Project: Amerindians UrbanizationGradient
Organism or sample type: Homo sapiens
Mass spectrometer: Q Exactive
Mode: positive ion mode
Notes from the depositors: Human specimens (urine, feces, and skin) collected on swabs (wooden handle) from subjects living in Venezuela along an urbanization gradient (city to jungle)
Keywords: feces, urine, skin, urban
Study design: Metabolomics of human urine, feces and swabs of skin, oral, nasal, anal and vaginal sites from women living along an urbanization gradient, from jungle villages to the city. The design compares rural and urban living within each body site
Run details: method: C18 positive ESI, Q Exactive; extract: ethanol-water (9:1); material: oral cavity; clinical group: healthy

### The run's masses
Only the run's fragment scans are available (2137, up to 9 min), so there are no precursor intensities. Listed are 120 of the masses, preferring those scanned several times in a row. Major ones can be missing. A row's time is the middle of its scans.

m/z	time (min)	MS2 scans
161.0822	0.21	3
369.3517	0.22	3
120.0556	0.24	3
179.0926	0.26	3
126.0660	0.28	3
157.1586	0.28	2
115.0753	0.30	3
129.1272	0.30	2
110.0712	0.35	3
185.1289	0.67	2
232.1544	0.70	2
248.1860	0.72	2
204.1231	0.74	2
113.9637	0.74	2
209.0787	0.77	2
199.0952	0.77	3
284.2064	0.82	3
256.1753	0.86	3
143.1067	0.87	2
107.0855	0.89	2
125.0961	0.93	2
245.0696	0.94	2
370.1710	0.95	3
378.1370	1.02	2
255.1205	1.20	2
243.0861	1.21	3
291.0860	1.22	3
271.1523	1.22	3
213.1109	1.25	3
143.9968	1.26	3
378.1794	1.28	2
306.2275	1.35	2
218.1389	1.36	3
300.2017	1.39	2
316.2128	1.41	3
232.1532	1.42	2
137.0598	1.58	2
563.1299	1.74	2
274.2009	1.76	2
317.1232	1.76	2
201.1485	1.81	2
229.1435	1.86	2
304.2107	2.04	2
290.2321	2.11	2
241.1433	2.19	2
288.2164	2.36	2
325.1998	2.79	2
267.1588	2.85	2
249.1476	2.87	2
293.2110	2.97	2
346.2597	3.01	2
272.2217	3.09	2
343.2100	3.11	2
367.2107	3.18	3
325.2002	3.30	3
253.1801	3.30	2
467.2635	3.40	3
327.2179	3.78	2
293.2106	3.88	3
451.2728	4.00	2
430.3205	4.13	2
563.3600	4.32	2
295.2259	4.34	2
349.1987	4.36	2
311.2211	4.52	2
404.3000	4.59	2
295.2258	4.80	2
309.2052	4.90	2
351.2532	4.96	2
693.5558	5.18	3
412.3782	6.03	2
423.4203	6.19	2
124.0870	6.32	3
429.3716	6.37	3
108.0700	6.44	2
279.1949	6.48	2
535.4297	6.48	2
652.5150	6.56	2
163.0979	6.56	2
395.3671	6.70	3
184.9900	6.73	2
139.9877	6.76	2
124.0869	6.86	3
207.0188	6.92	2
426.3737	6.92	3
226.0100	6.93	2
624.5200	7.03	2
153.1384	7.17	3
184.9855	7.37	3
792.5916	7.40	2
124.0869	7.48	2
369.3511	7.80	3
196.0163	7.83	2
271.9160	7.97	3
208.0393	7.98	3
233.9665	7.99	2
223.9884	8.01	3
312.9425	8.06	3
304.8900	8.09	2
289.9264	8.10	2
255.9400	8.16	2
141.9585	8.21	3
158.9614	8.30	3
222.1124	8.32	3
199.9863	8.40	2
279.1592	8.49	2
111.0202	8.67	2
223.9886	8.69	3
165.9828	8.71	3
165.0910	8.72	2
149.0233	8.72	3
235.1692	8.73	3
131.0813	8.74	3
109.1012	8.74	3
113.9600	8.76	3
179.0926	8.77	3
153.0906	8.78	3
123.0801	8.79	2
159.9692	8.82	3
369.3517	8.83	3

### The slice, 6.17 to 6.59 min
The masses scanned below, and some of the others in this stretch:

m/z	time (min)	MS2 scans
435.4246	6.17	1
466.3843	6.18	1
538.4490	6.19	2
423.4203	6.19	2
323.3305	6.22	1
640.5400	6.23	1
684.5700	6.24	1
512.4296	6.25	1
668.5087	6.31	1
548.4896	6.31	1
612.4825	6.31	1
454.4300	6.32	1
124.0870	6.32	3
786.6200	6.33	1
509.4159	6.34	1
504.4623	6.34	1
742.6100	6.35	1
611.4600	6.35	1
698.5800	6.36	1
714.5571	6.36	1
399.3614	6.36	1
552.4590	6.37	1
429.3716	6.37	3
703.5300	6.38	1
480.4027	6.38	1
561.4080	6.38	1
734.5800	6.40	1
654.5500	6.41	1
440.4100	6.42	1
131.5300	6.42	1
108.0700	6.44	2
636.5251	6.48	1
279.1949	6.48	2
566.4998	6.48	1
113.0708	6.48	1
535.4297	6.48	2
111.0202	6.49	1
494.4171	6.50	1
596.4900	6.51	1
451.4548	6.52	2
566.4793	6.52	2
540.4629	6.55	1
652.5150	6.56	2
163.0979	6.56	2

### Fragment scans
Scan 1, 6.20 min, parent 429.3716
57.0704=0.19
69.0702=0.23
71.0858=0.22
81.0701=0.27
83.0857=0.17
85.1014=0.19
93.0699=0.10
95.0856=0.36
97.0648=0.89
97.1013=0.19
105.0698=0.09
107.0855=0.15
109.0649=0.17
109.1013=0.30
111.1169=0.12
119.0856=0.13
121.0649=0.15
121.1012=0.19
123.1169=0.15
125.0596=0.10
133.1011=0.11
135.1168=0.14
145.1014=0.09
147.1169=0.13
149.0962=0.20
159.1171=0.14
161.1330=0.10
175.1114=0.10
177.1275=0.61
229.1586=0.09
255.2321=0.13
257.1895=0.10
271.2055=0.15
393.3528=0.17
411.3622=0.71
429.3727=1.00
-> C29H49O2+; most likely C29H48O2 as [M+H]+. No structure assigned. Class: Steroids and steroid derivatives.
Peak formulas, by exact mass:
  m/z 57.0704 C4H9+
  m/z 69.0702 C5H9+
  m/z 71.0858 C5H11+
  m/z 81.0701 C6H9+
  m/z 83.0857 C6H11+
  m/z 85.1014 C6H13+
  m/z 93.0699 C7H9+
  m/z 95.0856 C7H11+
  m/z 97.0648 C6H9O+
  m/z 97.1013 C7H13+
  m/z 105.0698 C8H9+
  m/z 107.0855 C8H11+
  m/z 109.0649 C7H9O+
  m/z 109.1013 C8H13+
  m/z 111.1169 C8H15+
  m/z 119.0856 C9H11+
  m/z 121.0649 C8H9O+
  m/z 123.1169 C9H15+
  m/z 125.0596 C7H9O2+
  m/z 145.1014 C11H13+
  m/z 147.1169 C11H15+
  m/z 149.0962 C10H13O+
  m/z 159.1171 C12H15+
  m/z 161.1330 C12H17+
  m/z 175.1114 C12H15O+
  m/z 177.1275 C12H17O+
  m/z 229.1586 C16H21O+
  m/z 255.2321 C16H31O2+ (loss of C13H18)
  m/z 257.1895 C18H25O+ (loss of C11H24O)
  m/z 271.2055 C19H27O+ (loss of C10H22O)
  m/z 393.3528 C29H45+ (loss of 2 H2O)
  m/z 411.3622 C29H47O+ (loss of H2O)
  m/z 429.3727 C29H49O2+ (precursor)

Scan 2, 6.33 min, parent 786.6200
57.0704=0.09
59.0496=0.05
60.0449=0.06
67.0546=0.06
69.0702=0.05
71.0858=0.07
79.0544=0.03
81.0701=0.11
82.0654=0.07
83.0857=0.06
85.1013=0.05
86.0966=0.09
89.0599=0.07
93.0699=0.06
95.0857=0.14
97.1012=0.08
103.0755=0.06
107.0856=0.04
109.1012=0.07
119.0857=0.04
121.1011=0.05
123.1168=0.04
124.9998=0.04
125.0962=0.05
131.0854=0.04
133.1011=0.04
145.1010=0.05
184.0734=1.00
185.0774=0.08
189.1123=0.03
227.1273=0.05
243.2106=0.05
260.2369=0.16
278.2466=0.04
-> By mass alone: 145.1010 C11H13+, 109.1012 C8H13+, 103.0755 C5H11O2+, 97.1012 C7H13+, 95.0857 C7H11+, 93.0699 C7H9+, 89.0599 C4H9O2+, 86.0966 C5H12N+, 83.0857 C6H11+, 82.0654 C5H8N+, 81.0701 C6H9+, 71.0858 C5H11+, 67.0546 C5H7+, 60.0449 C2H6NO+, 59.0496 C3H7O+, 57.0704 C4H9+.

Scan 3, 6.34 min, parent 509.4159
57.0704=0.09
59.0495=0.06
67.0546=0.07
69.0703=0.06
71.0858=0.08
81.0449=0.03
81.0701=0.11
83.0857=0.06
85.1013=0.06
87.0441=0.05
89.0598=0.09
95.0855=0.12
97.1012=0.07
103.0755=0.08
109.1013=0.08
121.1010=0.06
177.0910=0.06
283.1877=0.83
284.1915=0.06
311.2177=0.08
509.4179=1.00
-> By mass alone: 109.1013 C8H13+, 103.0755 C5H11O2+, 97.1012 C7H13+, 95.0855 C7H11+, 89.0598 C4H9O2+, 87.0441 C4H7O2+, 85.1013 C6H13+, 83.0857 C6H11+, 81.0701 C6H9+, 71.0858 C5H11+, 69.0703 C5H9+, 67.0546 C5H7+, 59.0495 C3H7O+, 57.0704 C4H9+.

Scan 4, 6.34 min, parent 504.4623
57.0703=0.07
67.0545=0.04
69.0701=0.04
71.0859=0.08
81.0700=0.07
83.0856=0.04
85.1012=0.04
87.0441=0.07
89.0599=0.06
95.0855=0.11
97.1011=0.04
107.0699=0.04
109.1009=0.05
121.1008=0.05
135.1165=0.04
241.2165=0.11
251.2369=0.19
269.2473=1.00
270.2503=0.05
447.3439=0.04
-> Tentative formulas, best first: C29H62NO5+ 0.80. Top candidate: [M+NH4]+ of C29H58O5. If C29H62NO5+: fragment formulas: 269.2473 C17H33O2+, 251.2369 C17H31O+, 241.2165 C15H29O2+, 109.1009 C8H13+, 95.0855 C7H11+, 87.0441 C4H7O2+, 85.1012 C6H13+, 83.0856 C6H11+, 81.0700 C6H9+, 71.0859 C5H11+, 67.0545 C5H7+, 57.0703 C4H9+.

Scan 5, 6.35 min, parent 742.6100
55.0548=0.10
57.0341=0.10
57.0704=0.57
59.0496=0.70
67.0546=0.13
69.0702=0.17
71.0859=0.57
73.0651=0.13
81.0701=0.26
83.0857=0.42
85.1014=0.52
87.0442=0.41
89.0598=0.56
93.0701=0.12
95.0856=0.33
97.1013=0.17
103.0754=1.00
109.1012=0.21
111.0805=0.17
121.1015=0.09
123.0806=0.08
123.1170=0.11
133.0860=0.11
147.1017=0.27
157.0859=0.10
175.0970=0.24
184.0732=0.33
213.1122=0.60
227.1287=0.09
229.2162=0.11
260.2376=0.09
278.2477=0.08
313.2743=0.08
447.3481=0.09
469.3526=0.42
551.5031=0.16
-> By mass alone: 123.1170 C9H15+, 109.1012 C8H13+, 97.1013 C7H13+, 95.0856 C7H11+, 93.0701 C7H9+, 89.0598 C4H9O2+, 87.0442 C4H7O2+, 85.1014 C6H13+, 83.0857 C6H11+, 81.0701 C6H9+, 73.0651 C4H9O+, 71.0859 C5H11+, 69.0702 C5H9+, 67.0546 C5H7+, 59.0496 C3H7O+, 57.0704 C4H9+, 57.0341 C3H5O+, 55.0548 C4H7+. Commonly read as 89.0598 (polyethylene glycol unit), though other structures fit.

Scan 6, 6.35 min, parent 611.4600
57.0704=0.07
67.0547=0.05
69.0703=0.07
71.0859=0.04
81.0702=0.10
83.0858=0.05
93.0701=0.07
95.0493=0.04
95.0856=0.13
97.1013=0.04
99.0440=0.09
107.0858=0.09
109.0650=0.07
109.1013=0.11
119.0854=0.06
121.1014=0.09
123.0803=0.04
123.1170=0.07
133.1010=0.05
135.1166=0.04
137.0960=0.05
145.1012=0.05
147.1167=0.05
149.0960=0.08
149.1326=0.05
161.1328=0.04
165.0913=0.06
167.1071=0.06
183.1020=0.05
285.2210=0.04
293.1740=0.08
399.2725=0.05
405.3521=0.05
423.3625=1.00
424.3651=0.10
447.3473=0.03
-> By mass alone: 147.1167 C11H15+, 123.1170 C9H15+, 119.0854 C9H11+, 109.1013 C8H13+, 109.0650 C7H9O+, 107.0858 C8H11+, 95.0856 C7H11+, 93.0701 C7H9+, 83.0858 C6H11+, 81.0702 C6H9+, 69.0703 C5H9+, 57.0704 C4H9+.

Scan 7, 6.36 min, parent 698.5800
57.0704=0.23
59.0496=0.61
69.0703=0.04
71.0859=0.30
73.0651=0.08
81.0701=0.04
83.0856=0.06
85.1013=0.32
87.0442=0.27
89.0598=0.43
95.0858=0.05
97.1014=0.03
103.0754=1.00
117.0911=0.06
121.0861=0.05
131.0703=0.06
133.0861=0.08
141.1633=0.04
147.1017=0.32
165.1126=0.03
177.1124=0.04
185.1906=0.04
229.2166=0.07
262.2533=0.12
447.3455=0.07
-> Best ion formula, uncertain: C37H80NO10+.
Chance of each structure for C37H76O10 [M+NH4]+:
  CCCCCCCCCCCCCCCCCCOCCOCCOCCOCCOCCOCCOCCOCCOCCOC, p=0.38
  not listed, p=0.62
Peak formulas, by exact mass:
  m/z 57.0704 C4H9+
  m/z 59.0496 C3H7O+
  m/z 71.0859 C5H11+
  m/z 73.0651 C4H9O+
  m/z 83.0856 C6H11+
  m/z 85.1013 C6H13+
  m/z 87.0442 C4H7O2+
  m/z 95.0858 C7H11+
  m/z 103.0754 C5H11O2+
  m/z 117.0911 C6H13O2+
  m/z 131.0703 C6H11O3+
  m/z 141.1633 C10H21+
  m/z 147.1017 C7H15O3+
  m/z 185.1906 C12H25O+
  m/z 229.2166 C14H29O2+
  m/z 262.2533 C18H32N+

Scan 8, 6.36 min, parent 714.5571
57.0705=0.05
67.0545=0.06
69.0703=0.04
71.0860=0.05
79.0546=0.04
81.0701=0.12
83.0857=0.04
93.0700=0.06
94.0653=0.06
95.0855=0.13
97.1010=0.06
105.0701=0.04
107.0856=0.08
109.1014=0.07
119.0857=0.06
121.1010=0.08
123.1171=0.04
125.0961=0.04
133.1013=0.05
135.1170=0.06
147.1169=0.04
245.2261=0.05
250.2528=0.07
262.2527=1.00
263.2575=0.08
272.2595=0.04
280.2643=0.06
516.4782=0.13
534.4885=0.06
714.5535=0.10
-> A weak lead: HexCer 34:2;O3, C40H75NO9, [M+H]+.
Peak formulas, by exact mass:
  m/z 57.0705 C4H9+
  m/z 67.0545 C5H7+
  m/z 69.0703 C5H9+
  m/z 71.0860 C5H11+
  m/z 81.0701 C6H9+
  m/z 83.0857 C6H11+
  m/z 93.0700 C7H9+
  m/z 94.0653 C6H8N+
  m/z 95.0855 C7H11+
  m/z 97.1010 C7H13+
  m/z 107.0856 C8H11+
  m/z 109.1014 C8H13+
  m/z 119.0857 C9H11+
  m/z 123.1171 C9H15+
  m/z 125.0961 C8H13O+
  m/z 147.1169 C11H15+
  m/z 245.2261 C18H29+
  m/z 250.2528 C17H32N+
  m/z 262.2527 C18H32N+
  m/z 272.2595 C16H34NO2+
  m/z 280.2643 C18H34NO+
  m/z 516.4782 C34H62NO2+ (loss of C6H14O7)
  m/z 534.4885 C34H64NO3+ (loss of C6H12O6)
  m/z 714.5535 C40H76NO9+ (precursor)

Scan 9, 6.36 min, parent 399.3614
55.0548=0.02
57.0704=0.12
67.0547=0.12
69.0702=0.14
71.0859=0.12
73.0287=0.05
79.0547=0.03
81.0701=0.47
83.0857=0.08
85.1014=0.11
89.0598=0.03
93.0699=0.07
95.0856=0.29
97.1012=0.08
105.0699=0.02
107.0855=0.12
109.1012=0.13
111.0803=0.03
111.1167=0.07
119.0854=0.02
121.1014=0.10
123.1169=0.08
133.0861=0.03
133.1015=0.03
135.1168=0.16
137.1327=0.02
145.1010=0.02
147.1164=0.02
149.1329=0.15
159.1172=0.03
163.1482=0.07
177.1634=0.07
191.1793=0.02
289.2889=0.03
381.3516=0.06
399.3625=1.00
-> The ion is C28H47O+.
Peak formulas, by exact mass:
  m/z 55.0548 C4H7+
  m/z 57.0704 C4H9+
  m/z 67.0547 C5H7+
  m/z 69.0702 C5H9+
  m/z 71.0859 C5H11+
  m/z 79.0547 C6H7+
  m/z 81.0701 C6H9+
  m/z 83.0857 C6H11+
  m/z 85.1014 C6H13+
  m/z 93.0699 C7H9+
  m/z 95.0856 C7H11+
  m/z 97.1012 C7H13+
  m/z 105.0699 C8H9+
  m/z 107.0855 C8H11+
  m/z 109.1012 C8H13+
  m/z 111.0803 C7H11O+
  m/z 111.1167 C8H15+
  m/z 119.0854 C9H11+
  m/z 123.1169 C9H15+
  m/z 137.1327 C10H17+
  m/z 145.1010 C11H13+
  m/z 147.1164 C11H15+
  m/z 149.1329 C11H17+
  m/z 159.1172 C12H15+
  m/z 163.1482 C12H19+
  m/z 177.1634 C13H21+
  m/z 191.1793 C14H23+
  m/z 289.2889 C21H37+ (loss of C7H10O)
  m/z 381.3516 C28H45+ (loss of H2O)
  m/z 399.3625 C28H47O+ (precursor)

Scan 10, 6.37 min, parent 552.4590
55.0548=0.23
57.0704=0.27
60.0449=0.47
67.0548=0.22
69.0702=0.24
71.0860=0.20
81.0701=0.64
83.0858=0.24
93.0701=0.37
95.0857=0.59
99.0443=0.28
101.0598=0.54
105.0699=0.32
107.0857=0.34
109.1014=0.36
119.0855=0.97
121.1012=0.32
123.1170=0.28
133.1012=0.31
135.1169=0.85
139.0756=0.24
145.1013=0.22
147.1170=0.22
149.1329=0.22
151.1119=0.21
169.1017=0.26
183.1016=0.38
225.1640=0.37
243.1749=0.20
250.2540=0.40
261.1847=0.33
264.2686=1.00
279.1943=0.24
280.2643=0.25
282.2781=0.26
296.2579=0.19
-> By mass alone: 169.1017 C13H13+, 151.1119 C10H15O+, 149.1329 C11H17+, 147.1170 C11H15+, 145.1013 C11H13+, 123.1170 C9H15+, 119.0855 C9H11+, 109.1014 C8H13+, 107.0857 C8H11+, 105.0699 C8H9+, 99.0443 C5H7O2+, 95.0857 C7H11+, 93.0701 C7H9+, 83.0858 C6H11+, 81.0701 C6H9+, 71.0860 C5H11+, 69.0702 C5H9+, 67.0548 C5H7+, 60.0449 C2H6NO+, 57.0704 C4H9+, 55.0548 C4H7+.

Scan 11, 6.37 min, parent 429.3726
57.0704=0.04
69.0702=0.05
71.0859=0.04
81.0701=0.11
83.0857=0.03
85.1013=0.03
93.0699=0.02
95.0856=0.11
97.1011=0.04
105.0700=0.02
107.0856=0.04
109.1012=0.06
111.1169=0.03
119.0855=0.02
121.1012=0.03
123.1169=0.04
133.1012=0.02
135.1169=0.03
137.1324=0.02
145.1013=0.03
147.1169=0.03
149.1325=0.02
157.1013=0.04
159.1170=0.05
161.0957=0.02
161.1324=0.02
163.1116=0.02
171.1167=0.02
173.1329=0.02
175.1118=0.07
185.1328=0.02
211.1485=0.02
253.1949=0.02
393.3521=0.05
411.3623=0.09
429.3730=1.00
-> [M+H]+ of C29H48O2; a weak lead is CCC(CCC(C)C1CCC2C3C(=O)C=C4CC(O)CCC4(C)C3CCC12C)C(C)C or something close to it. Class: Steroids and steroid derivatives.
Chance of each structure for C29H48O2 [M+H]+:
  CCC(CCC(C)C1CCC2C3C(=O)C=C4CC(O)CCC4(C)C3CCC12C)C(C)C, p=0.40
  Stigmastane-3,6-dione, CCC(CCC(C)C1CCC2C3CC(=O)C4CC(=O)CCC4(C)C3CCC12C)C(C)C, p=0.08
  CCC(CCC(C)C1CCC2C3C(C=O)=C4CC(O)CCC4(C)C3CCC12C)C(C)C, p=0.04
  CCC(CCC(C)C1CCC2C3C(=O)C(=O)C4CCCCC4(C)C3CCC12C)C(C)C, p=0.03
  not listed, p=0.45
Peak formulas, by exact mass:
  m/z 57.0704 C4H9+
  m/z 69.0702 C5H9+
  m/z 71.0859 C5H11+
  m/z 81.0701 C6H9+
  m/z 83.0857 C6H11+
  m/z 85.1013 C6H13+
  m/z 93.0699 C7H9+
  m/z 95.0856 C7H11+
  m/z 97.1011 C7H13+
  m/z 105.0700 C8H9+
  m/z 107.0856 C8H11+
  m/z 109.1012 C8H13+
  m/z 111.1169 C8H15+
  m/z 119.0855 C9H11+
  m/z 123.1169 C9H15+
  m/z 137.1324 C10H17+
  m/z 145.1013 C11H13+
  m/z 147.1169 C11H15+
  m/z 149.1325 C11H17+
  m/z 157.1013 C12H13+
  m/z 159.1170 C12H15+
  m/z 161.0957 C11H13O+
  m/z 161.1324 C12H17+
  m/z 163.1116 C11H15O+
  m/z 171.1167 C13H15+
  m/z 173.1329 C13H17+
  m/z 175.1118 C12H15O+
  m/z 185.1328 C14H17+
  m/z 211.1485 C16H19+
  m/z 393.3521 C29H45+ (loss of 2 H2O)
  m/z 411.3623 C29H47O+ (loss of H2O)
  m/z 429.3730 C29H49O2+ (precursor)

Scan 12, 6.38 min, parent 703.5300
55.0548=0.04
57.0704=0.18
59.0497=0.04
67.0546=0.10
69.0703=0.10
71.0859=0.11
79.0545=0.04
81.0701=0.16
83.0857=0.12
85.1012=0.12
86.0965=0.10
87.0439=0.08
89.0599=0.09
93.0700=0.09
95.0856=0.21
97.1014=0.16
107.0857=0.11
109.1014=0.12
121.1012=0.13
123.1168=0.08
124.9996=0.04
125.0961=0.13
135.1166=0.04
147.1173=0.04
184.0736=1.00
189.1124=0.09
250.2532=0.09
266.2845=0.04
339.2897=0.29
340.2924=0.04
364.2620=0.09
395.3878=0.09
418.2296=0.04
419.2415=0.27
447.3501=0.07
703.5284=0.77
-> By mass alone: 123.1168 C9H15+, 109.1014 C8H13+, 107.0857 C8H11+, 97.1014 C7H13+, 95.0856 C7H11+, 93.0700 C7H9+, 89.0599 C4H9O2+, 87.0439 C4H7O2+, 86.0965 C5H12N+, 85.1012 C6H13+, 83.0857 C6H11+, 81.0701 C6H9+, 71.0859 C5H11+, 69.0703 C5H9+, 67.0546 C5H7+, 57.0704 C4H9+.

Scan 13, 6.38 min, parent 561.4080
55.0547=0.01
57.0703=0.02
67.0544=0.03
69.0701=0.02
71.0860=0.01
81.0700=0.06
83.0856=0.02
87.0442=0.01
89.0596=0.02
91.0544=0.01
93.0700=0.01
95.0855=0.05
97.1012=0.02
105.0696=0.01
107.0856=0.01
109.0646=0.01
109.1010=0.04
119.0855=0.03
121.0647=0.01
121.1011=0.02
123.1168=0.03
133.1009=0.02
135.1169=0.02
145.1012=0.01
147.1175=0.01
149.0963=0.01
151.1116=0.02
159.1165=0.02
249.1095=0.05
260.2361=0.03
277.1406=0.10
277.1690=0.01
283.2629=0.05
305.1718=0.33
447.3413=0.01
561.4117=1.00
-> By mass alone: 123.1168 C9H15+, 119.0855 C9H11+, 109.1010 C8H13+, 97.1012 C7H13+, 95.0855 C7H11+, 89.0596 C4H9O2+, 83.0856 C6H11+, 81.0700 C6H9+, 69.0701 C5H9+, 67.0544 C5H7+, 57.0703 C4H9+.

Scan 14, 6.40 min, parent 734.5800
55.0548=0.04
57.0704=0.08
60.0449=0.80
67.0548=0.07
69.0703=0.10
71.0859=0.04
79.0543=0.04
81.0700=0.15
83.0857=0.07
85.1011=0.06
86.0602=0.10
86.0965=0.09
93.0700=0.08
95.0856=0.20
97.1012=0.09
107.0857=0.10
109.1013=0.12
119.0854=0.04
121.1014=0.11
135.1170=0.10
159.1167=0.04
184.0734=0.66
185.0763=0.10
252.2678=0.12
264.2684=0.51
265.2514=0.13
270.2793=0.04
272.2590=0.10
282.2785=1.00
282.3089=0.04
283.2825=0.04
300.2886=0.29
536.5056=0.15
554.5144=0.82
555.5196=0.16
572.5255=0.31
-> Losses from the precursor: C6H10O5 to 572.5255, C6H12O6 to 554.5144. By mass alone: 109.1013 C8H13+, 107.0857 C8H11+, 97.1012 C7H13+, 95.0856 C7H11+, 93.0700 C7H9+, 86.0965 C5H12N+, 86.0602 C4H8NO+, 85.1011 C6H13+, 83.0857 C6H11+, 81.0700 C6H9+, 69.0703 C5H9+, 67.0548 C5H7+, 60.0449 C2H6NO+, 57.0704 C4H9+. Tentative formulas, best first: C40H80NO10+ 0.45; C39H81N3O7P+ 0.16. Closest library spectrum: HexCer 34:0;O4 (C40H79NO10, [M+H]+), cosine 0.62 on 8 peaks; too weak to name it. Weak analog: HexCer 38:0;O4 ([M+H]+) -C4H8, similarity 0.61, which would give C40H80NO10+.

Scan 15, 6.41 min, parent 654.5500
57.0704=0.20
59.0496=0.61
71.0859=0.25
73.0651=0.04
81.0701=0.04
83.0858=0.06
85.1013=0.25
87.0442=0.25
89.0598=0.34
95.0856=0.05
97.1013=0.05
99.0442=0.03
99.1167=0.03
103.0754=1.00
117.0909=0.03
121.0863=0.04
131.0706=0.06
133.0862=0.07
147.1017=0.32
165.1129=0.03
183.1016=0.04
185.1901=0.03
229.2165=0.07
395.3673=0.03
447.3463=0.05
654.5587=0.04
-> [M+NH4]+ of C35H72O9; a weak lead is CCCCCCCCCCCCCCCCCCOCCOCCOCCOCCOCCOCCOCCOCCOC or something close to it.
Chance of each structure for C35H72O9 [M+NH4]+:
  CCCCCCCCCCCCCCCCCCOCCOCCOCCOCCOCCOCCOCCOCCOC, p=0.38
  not listed, p=0.62
Peak formulas, by exact mass:
  m/z 57.0704 C4H9+
  m/z 59.0496 C3H7O+
  m/z 71.0859 C5H11+
  m/z 73.0651 C4H9O+
  m/z 81.0701 C6H9+
  m/z 83.0858 C6H11+
  m/z 85.1013 C6H13+
  m/z 87.0442 C4H7O2+
  m/z 95.0856 C7H11+
  m/z 97.1013 C7H13+
  m/z 103.0754 C5H11O2+
  m/z 131.0706 C6H11O3+
  m/z 147.1017 C7H15O3+
  m/z 183.1016 C10H15O3+
  m/z 229.2165 C14H29O2+
  m/z 654.5587 C35H76NO9+ (precursor)

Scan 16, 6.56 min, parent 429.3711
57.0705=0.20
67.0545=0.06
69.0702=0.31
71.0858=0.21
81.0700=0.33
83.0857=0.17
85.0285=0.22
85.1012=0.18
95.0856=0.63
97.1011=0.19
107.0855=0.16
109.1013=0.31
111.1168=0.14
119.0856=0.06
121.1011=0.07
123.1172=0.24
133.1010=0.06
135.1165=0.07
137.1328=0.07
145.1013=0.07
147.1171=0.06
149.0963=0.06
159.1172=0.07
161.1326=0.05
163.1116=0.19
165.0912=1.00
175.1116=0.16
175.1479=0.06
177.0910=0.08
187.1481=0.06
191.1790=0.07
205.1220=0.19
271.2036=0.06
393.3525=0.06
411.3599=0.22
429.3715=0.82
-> [M+H]+ of C29H48O2; a weak lead is CCC(CCC(C)C1CCC2C3C(=O)C=C4CC(O)CCC4(C)C3CCC12C)C(C)C or something close to it. Class: Steroids and steroid derivatives.
Chance of each structure for C29H48O2 [M+H]+:
  CCC(CCC(C)C1CCC2C3C(=O)C=C4CC(O)CCC4(C)C3CCC12C)C(C)C, p=0.38
  Stigmastane-3,6-dione, CCC(CCC(C)C1CCC2C3CC(=O)C4CC(=O)CCC4(C)C3CCC12C)C(C)C, p=0.08
  CCC(CCC(C)C1CCC2C3C(C=O)=C4CC(O)CCC4(C)C3CCC12C)C(C)C, p=0.04
  CCC(CCC(C)C1CCC2C3C(=O)C(=O)C4CCCCC4(C)C3CCC12C)C(C)C, p=0.03
  not listed, p=0.47
Peak formulas, by exact mass:
  m/z 57.0705 C4H9+
  m/z 67.0545 C5H7+
  m/z 69.0702 C5H9+
  m/z 71.0858 C5H11+
  m/z 81.0700 C6H9+
  m/z 83.0857 C6H11+
  m/z 85.0285 C4H5O2+
  m/z 85.1012 C6H13+
  m/z 95.0856 C7H11+
  m/z 97.1011 C7H13+
  m/z 107.0855 C8H11+
  m/z 109.1013 C8H13+
  m/z 111.1168 C8H15+
  m/z 119.0856 C9H11+
  m/z 123.1172 C9H15+
  m/z 137.1328 C10H17+
  m/z 145.1013 C11H13+
  m/z 147.1171 C11H15+
  m/z 149.0963 C10H13O+
  m/z 159.1172 C12H15+
  m/z 161.1326 C12H17+
  m/z 163.1116 C11H15O+
  m/z 165.0912 C10H13O2+
  m/z 175.1116 C12H15O+
  m/z 175.1479 C13H19+
  m/z 177.0910 C11H13O2+
  m/z 187.1481 C14H19+
  m/z 191.1790 C14H23+
  m/z 205.1220 C13H17O2+
  m/z 393.3525 C29H45+ (loss of 2 H2O)
  m/z 429.3715 C29H49O2+ (precursor)

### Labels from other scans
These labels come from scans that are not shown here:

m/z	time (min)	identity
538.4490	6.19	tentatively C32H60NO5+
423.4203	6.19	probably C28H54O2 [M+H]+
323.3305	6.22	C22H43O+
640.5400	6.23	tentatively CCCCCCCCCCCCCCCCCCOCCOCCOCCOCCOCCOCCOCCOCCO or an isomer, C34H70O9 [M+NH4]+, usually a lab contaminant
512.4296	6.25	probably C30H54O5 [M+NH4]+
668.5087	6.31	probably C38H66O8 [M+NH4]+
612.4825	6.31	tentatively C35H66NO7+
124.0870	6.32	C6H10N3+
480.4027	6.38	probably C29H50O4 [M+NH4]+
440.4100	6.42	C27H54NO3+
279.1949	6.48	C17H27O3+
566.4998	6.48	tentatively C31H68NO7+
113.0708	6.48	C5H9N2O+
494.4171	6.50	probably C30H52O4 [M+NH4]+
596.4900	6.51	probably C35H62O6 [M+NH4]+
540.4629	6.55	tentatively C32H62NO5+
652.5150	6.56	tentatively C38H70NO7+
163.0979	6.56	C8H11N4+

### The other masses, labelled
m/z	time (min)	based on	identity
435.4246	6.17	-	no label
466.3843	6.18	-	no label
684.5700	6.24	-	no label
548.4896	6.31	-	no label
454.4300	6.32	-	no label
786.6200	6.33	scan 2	no label
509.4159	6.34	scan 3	no label
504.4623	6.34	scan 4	no label
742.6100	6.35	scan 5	no label
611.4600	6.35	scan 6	no label
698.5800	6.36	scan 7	tentatively C37H80NO10+
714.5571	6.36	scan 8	tentatively HexCer 34:2;O3, C40H75NO9 [M+H]+
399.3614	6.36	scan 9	C28H47O+
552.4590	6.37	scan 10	no label
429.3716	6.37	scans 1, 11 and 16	tentatively CCC(CCC(C)C1CCC2C3C(=O)C=C4CC(O)CCC4(C)C3CCC12C)C(C)C or an isomer, C29H48O2 [M+H]+
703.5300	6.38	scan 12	no label
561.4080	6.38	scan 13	no label
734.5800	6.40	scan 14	no label
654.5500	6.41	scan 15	tentatively CCCCCCCCCCCCCCCCCCOCCOCCOCCOCCOCCOCCOCCOCCOC or an isomer, C35H72O9 [M+NH4]+, usually a lab contaminant
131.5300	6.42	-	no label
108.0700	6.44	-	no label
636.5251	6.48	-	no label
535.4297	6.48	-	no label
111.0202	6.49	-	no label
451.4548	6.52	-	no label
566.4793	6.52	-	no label